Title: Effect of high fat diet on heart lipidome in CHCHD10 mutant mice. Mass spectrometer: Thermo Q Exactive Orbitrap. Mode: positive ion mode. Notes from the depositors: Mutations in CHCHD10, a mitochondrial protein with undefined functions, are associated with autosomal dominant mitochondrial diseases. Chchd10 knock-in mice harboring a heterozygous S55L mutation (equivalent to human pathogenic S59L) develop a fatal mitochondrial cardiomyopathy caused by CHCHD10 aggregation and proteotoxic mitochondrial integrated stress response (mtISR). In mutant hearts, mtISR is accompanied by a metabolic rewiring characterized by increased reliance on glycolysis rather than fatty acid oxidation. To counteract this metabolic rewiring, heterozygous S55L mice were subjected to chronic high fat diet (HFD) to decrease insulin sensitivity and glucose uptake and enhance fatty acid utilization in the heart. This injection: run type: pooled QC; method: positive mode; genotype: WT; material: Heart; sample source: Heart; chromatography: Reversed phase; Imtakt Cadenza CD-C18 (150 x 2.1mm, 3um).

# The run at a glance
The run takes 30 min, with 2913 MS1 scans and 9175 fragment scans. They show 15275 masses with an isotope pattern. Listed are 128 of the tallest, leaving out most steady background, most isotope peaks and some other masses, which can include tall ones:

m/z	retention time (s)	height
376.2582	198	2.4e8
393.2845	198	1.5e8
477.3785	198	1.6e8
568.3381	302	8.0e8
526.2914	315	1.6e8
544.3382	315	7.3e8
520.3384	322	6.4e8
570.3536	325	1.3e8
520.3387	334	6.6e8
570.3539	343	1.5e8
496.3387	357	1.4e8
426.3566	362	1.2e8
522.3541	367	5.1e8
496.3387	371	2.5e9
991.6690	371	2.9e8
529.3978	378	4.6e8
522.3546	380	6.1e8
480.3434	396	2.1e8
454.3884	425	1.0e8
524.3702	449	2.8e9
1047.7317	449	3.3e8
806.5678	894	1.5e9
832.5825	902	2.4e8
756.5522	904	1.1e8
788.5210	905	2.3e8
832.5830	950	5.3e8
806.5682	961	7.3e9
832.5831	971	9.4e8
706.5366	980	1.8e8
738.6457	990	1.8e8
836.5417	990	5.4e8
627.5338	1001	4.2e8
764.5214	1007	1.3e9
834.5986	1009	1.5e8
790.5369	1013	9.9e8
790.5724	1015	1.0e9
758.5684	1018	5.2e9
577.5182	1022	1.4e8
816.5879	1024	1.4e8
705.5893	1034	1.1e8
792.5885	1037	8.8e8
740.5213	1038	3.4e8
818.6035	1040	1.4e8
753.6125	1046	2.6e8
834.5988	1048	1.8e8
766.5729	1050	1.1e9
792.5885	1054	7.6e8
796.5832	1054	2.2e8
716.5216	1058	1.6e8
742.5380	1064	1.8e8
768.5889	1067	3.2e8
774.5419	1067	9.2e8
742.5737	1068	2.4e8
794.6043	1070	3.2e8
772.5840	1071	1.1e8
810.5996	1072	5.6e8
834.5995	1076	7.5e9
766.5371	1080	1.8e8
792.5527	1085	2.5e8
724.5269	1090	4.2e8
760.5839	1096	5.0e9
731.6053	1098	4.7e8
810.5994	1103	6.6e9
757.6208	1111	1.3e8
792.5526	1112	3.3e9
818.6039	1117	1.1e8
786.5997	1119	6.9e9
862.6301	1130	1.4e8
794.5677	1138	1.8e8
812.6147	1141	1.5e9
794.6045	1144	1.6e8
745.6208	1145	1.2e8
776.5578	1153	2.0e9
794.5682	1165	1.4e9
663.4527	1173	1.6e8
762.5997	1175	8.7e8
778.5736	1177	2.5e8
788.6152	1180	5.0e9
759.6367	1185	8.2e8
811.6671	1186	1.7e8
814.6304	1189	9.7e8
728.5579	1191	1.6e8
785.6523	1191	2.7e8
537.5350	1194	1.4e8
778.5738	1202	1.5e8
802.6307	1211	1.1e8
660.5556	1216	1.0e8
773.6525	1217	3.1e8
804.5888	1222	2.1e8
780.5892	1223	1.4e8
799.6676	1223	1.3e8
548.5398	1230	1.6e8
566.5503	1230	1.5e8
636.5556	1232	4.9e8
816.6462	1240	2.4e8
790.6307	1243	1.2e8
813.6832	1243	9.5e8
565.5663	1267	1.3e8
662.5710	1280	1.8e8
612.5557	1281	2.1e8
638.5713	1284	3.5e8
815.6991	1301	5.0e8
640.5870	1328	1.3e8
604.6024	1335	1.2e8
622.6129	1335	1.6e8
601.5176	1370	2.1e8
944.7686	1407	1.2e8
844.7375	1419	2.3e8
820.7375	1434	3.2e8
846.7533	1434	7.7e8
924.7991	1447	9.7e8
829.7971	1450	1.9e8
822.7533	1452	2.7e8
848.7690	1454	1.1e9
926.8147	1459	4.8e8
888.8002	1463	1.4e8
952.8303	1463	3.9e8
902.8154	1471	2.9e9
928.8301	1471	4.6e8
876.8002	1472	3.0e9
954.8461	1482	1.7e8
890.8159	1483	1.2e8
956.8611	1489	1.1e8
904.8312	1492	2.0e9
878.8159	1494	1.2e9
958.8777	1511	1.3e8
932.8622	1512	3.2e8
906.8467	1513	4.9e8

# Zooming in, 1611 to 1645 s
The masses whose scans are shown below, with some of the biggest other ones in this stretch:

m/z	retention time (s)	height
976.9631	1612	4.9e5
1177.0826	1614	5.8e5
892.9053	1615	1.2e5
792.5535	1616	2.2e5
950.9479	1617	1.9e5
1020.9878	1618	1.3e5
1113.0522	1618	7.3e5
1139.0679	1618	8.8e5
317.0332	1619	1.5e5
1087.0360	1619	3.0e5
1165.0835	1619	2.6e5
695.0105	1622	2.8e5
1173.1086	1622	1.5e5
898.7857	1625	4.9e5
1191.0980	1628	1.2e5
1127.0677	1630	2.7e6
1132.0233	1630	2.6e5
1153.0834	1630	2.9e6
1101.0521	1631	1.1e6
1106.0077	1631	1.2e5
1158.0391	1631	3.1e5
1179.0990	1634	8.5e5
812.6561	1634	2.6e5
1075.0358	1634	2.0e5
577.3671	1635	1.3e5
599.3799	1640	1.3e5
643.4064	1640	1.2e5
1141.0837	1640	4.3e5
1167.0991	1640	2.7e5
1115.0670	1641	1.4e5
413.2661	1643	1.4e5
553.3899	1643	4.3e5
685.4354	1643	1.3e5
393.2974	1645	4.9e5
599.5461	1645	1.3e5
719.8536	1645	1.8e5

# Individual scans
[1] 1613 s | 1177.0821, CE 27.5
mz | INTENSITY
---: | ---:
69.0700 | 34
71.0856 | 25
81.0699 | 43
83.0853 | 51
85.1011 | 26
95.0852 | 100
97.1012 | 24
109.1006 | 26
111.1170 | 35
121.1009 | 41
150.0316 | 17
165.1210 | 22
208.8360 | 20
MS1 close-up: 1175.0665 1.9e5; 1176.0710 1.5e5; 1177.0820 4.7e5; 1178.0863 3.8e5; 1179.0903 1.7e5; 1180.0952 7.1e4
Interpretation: Ion C77H142NO6+, likely [M+NH4]+ of C77H138O6; structure open.
Assigned peaks: 69.0700: C5H9+; 71.0856: C5H11+; 81.0699: C6H9+; 83.0853: C6H11+; 85.1011: C6H13+; 95.0852: C7H11+; 97.1012: C7H13+; 109.1006: C8H13+; 111.1170: C8H15+; 121.1009: C9H13+; 150.0316: C8H6O3+•

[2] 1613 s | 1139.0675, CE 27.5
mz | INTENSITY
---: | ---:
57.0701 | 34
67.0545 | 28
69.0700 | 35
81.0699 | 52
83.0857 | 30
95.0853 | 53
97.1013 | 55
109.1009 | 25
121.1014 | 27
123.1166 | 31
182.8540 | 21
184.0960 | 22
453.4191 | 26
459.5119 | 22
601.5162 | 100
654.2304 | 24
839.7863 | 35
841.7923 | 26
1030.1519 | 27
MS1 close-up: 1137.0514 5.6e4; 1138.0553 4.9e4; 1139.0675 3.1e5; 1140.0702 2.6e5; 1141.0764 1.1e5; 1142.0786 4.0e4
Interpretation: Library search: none. No formula scored well. By mass alone: 123.1166 C9H15+, 121.1014 C9H13+, 109.1009 C8H13+, 97.1013 C7H13+, 95.0853 C7H11+, 83.0857 C6H11+, 81.0699 C6H9+, 69.0700 C5H9+, 67.0545 C5H7+, 57.0701 C4H9+.

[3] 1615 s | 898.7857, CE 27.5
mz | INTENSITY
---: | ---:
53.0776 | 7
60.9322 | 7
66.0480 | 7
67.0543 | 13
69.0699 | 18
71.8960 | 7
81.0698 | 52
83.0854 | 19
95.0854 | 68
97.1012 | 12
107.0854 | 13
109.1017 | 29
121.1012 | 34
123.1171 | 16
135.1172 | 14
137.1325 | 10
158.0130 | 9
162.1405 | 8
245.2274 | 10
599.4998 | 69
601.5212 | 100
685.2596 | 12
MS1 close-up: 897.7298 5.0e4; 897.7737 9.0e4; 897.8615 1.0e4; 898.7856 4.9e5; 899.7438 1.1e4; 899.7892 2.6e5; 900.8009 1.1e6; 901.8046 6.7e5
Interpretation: The ion is C57H104NO6+.
Assigned peaks: 67.0543: C5H7+; 69.0699: C5H9+; 81.0698: C6H9+; 83.0854: C6H11+; 95.0854: C7H11+; 97.1012: C7H13+; 107.0854: C8H11+; 109.1017: C8H13+; 121.1012: C9H13+; 123.1171: C9H15+; 135.1172: C10H15+; 137.1325: C10H17+

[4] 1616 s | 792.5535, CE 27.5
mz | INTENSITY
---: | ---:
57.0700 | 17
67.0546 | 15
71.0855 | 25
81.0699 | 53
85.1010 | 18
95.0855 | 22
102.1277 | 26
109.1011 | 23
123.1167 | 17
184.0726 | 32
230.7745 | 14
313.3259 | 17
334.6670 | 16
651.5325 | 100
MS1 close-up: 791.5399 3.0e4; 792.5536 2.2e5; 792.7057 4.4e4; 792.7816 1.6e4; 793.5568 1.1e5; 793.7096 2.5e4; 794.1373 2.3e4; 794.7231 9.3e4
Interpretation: The ion is C45H79NO8P+.
Assigned peaks: 57.0700: C4H9+; 67.0546: C5H7+; 71.0855: C5H11+; 81.0699: C6H9+; 85.1010: C6H13+; 95.0855: C7H11+; 102.1277: C6H16N+; 109.1011: C8H13+; 123.1167: C9H15+

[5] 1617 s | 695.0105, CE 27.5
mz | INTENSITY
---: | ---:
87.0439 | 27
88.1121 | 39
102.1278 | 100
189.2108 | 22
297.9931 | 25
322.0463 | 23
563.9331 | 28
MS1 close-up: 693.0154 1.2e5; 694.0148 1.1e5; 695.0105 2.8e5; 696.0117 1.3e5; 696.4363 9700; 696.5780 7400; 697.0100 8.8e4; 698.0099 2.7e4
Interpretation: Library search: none. No formula scored well. By mass alone: 102.1278 C6H16N+, 88.1121 C5H14N+, 87.0439 C4H7O2+.

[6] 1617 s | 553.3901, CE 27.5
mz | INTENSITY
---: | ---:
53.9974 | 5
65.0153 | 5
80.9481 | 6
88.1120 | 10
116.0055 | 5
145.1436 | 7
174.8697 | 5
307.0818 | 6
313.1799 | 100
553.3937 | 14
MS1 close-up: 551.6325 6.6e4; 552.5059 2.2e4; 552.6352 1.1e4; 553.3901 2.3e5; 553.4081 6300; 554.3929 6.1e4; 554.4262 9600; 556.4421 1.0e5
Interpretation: Likely CCCCCCCCCCCCOC(=O)CCSCCC(=O)OCCCCCCC(O)CCCCC or a close isomer (C30H58O5S, [M+Na]+). This ion alone may not settle the call.
Assigned peaks: 313.1799: C15H30NaO3S+; 553.3937: precursor

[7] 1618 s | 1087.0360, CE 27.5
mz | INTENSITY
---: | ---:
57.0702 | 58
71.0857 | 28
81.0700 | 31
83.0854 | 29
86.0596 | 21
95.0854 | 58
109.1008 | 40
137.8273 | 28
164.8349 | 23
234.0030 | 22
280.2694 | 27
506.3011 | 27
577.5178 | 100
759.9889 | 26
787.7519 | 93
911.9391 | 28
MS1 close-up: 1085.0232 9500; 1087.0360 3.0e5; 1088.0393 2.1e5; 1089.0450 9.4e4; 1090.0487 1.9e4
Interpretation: The ion is C70H136NO6+. Class: Glycerolipids.
Assigned peaks: 57.0702: C4H9+; 71.0857: C5H11+; 81.0700: C6H9+; 83.0854: C6H11+; 95.0854: C7H11+; 109.1008: C8H13+; 787.7519: C52H99O4+

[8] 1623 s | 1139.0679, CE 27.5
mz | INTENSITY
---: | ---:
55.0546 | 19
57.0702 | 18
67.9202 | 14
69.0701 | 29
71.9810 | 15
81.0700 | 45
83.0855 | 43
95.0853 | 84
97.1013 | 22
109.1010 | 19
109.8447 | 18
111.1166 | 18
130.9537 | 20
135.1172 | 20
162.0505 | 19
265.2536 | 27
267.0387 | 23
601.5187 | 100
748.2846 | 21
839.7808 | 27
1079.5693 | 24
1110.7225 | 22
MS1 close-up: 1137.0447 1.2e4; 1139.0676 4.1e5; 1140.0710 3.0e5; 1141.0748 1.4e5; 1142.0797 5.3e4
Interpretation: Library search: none. No formula scored well. By mass alone: 135.1172 C10H15+, 111.1166 C8H15+, 109.1010 C8H13+, 97.1013 C7H13+, 95.0853 C7H11+, 83.0855 C6H11+, 81.0700 C6H9+, 69.0701 C5H9+, 57.0702 C4H9+, 55.0546 C4H7+.

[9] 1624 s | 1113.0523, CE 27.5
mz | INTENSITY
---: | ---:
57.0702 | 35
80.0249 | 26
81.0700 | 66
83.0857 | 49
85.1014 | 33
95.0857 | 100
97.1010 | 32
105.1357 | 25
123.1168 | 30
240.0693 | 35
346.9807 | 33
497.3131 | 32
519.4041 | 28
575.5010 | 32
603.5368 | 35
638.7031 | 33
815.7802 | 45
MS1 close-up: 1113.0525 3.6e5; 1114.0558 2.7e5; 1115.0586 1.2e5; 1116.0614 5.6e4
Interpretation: Ion C72H138NO6+, likely [M+NH4]+ of C72H134O6; structure open.
Assigned peaks: 57.0702: C4H9+; 80.0249: C5H4O+•; 81.0700: C6H9+; 83.0857: C6H11+; 85.1014: C6H13+; 95.0857: C7H11+; 97.1010: C7H13+; 123.1168: C9H15+; 519.4041: C32H55O5+

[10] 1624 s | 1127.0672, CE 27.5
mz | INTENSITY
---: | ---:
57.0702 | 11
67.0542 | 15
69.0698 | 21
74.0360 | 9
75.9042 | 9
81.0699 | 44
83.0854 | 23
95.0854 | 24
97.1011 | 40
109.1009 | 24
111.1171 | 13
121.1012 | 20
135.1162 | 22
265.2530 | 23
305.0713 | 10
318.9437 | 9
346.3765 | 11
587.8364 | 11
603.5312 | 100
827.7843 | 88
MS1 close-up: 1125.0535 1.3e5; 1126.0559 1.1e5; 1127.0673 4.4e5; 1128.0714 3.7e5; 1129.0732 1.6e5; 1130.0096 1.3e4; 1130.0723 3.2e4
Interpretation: The ion is C73H140NO6+.
Assigned peaks: 57.0702: C4H9+; 67.0542: C5H7+; 69.0698: C5H9+; 81.0699: C6H9+; 83.0854: C6H11+; 95.0854: C7H11+; 97.1011: C7H13+; 109.1009: C8H13+; 111.1171: C8H15+; 121.1012: C9H13+; 135.1162: C10H15+; 265.2530: C18H33O+; 827.7843: C55H103O4+

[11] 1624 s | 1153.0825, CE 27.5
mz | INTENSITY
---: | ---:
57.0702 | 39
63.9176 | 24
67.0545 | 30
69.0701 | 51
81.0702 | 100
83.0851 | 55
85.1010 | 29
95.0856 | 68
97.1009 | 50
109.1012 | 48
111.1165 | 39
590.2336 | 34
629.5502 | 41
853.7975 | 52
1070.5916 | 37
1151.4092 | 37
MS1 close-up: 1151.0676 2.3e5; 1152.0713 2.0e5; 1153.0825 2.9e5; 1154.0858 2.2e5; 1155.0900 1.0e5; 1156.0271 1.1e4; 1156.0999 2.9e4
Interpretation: Best ion formula, uncertain: C75H142NO6+.
Assigned peaks: 57.0702: C4H9+; 67.0545: C5H7+; 69.0701: C5H9+; 81.0702: C6H9+; 83.0851: C6H11+; 85.1010: C6H13+; 95.0856: C7H11+; 97.1009: C7H13+; 109.1012: C8H13+; 111.1165: C8H15+; 853.7975: C57H105O4+

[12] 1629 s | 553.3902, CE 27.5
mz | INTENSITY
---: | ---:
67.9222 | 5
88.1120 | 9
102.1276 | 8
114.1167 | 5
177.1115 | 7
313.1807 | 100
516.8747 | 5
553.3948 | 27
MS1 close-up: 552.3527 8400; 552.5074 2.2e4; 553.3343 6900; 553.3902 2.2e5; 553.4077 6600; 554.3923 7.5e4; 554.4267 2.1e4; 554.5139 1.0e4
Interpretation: Likely CCCCCCCCCCCCOC(=O)CCSCCC(=O)OCCCCCCC(O)CCCCC or a close isomer (C30H58O5S, [M+Na]+). Class: Carboxylic acids and derivatives. This ion alone may not settle the call.
Assigned peaks: 313.1807: C15H30NaO3S+; 553.3948: precursor

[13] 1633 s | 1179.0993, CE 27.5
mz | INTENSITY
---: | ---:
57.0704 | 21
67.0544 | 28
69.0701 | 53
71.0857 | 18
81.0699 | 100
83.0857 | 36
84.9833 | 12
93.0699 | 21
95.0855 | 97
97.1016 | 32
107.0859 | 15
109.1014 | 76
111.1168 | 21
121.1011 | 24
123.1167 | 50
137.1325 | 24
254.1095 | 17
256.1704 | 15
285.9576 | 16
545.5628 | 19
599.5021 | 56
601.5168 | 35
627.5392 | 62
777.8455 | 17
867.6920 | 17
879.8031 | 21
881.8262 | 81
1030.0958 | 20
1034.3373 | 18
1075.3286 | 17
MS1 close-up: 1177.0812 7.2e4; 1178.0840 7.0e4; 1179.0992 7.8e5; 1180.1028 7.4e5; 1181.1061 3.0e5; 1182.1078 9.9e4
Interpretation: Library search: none. No formula scored well. By mass alone: 137.1325 C10H17+, 123.1167 C9H15+, 121.1011 C9H13+, 111.1168 C8H15+, 109.1014 C8H13+, 107.0859 C8H11+, 97.1016 C7H13+, 95.0855 C7H11+, 93.0699 C7H9+, 83.0857 C6H11+, 81.0699 C6H9+, 71.0857 C5H11+, 69.0701 C5H9+, 67.0544 C5H7+, 57.0704 C4H9+.

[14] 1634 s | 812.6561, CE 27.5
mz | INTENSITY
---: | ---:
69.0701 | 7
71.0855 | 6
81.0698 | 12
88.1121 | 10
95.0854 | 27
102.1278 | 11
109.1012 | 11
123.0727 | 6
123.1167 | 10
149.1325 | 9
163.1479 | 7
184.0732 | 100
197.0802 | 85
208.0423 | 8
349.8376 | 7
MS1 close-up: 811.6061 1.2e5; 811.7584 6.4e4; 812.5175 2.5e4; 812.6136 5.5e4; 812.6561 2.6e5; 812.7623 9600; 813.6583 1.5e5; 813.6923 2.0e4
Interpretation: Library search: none. No formula scored well. By mass alone: 163.1479 C12H19+, 149.1325 C11H17+, 123.1167 C9H15+, 109.1012 C8H13+, 102.1278 C6H16N+, 95.0854 C7H11+, 88.1121 C5H14N+, 81.0698 C6H9+, 71.0855 C5H11+, 69.0701 C5H9+.

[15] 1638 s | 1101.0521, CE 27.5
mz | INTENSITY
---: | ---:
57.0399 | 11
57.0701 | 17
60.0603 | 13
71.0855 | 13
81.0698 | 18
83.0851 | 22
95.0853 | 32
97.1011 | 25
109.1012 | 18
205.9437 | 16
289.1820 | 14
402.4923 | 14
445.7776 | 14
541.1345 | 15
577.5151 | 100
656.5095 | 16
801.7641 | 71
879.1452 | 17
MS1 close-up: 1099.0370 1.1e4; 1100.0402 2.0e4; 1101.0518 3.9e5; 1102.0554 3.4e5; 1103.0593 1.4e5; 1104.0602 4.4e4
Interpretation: Best ion formula, uncertain: C71H138NO6+.

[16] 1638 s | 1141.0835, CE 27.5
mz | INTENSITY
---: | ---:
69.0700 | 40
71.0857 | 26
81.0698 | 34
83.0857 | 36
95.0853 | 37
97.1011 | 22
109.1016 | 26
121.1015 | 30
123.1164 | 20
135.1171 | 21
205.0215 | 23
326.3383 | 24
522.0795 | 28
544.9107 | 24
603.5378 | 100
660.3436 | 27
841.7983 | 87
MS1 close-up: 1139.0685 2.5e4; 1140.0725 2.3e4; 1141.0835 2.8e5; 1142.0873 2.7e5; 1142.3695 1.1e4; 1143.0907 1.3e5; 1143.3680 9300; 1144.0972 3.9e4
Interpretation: Best ion formula, uncertain: C74H142NO6+.
Assigned peaks: 69.0700: C5H9+; 71.0857: C5H11+; 81.0698: C6H9+; 83.0857: C6H11+; 95.0853: C7H11+; 97.1011: C7H13+; 109.1016: C8H13+; 121.1015: C9H13+; 123.1164: C9H15+; 135.1171: C10H15+; 841.7983: C56H105O4+

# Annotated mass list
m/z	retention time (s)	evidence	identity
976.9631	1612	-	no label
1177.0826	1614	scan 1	probably C77H138O6 [M+NH4]+
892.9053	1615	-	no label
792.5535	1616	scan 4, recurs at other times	C45H79NO8P+ (perhaps background, or a peak's tail)
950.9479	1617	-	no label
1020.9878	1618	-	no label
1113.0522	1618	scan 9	probably C72H134O6 [M+NH4]+
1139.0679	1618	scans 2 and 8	no label
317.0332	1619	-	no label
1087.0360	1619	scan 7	C70H136NO6+
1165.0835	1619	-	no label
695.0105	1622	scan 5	no label
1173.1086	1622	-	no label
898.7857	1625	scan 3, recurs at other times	C57H104NO6+ (perhaps background, or a peak's tail)
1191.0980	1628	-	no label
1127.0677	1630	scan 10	C73H140NO6+
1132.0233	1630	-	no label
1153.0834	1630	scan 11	tentatively C75H142NO6+
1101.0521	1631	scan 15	tentatively C71H138NO6+
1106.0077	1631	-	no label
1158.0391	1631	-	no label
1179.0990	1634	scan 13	no label
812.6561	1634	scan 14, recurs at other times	no label (perhaps background, or a peak's tail)
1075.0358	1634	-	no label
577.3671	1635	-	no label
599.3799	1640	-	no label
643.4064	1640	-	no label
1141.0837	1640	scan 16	tentatively C74H142NO6+
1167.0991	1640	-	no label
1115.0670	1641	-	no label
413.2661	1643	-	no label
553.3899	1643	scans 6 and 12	likely CCCCCCCCCCCCOC(=O)CCSCCC(=O)OCCCCCCC(O)CCCCC or an isomer, C30H58O5S [M+Na]+, usually a lab contaminant
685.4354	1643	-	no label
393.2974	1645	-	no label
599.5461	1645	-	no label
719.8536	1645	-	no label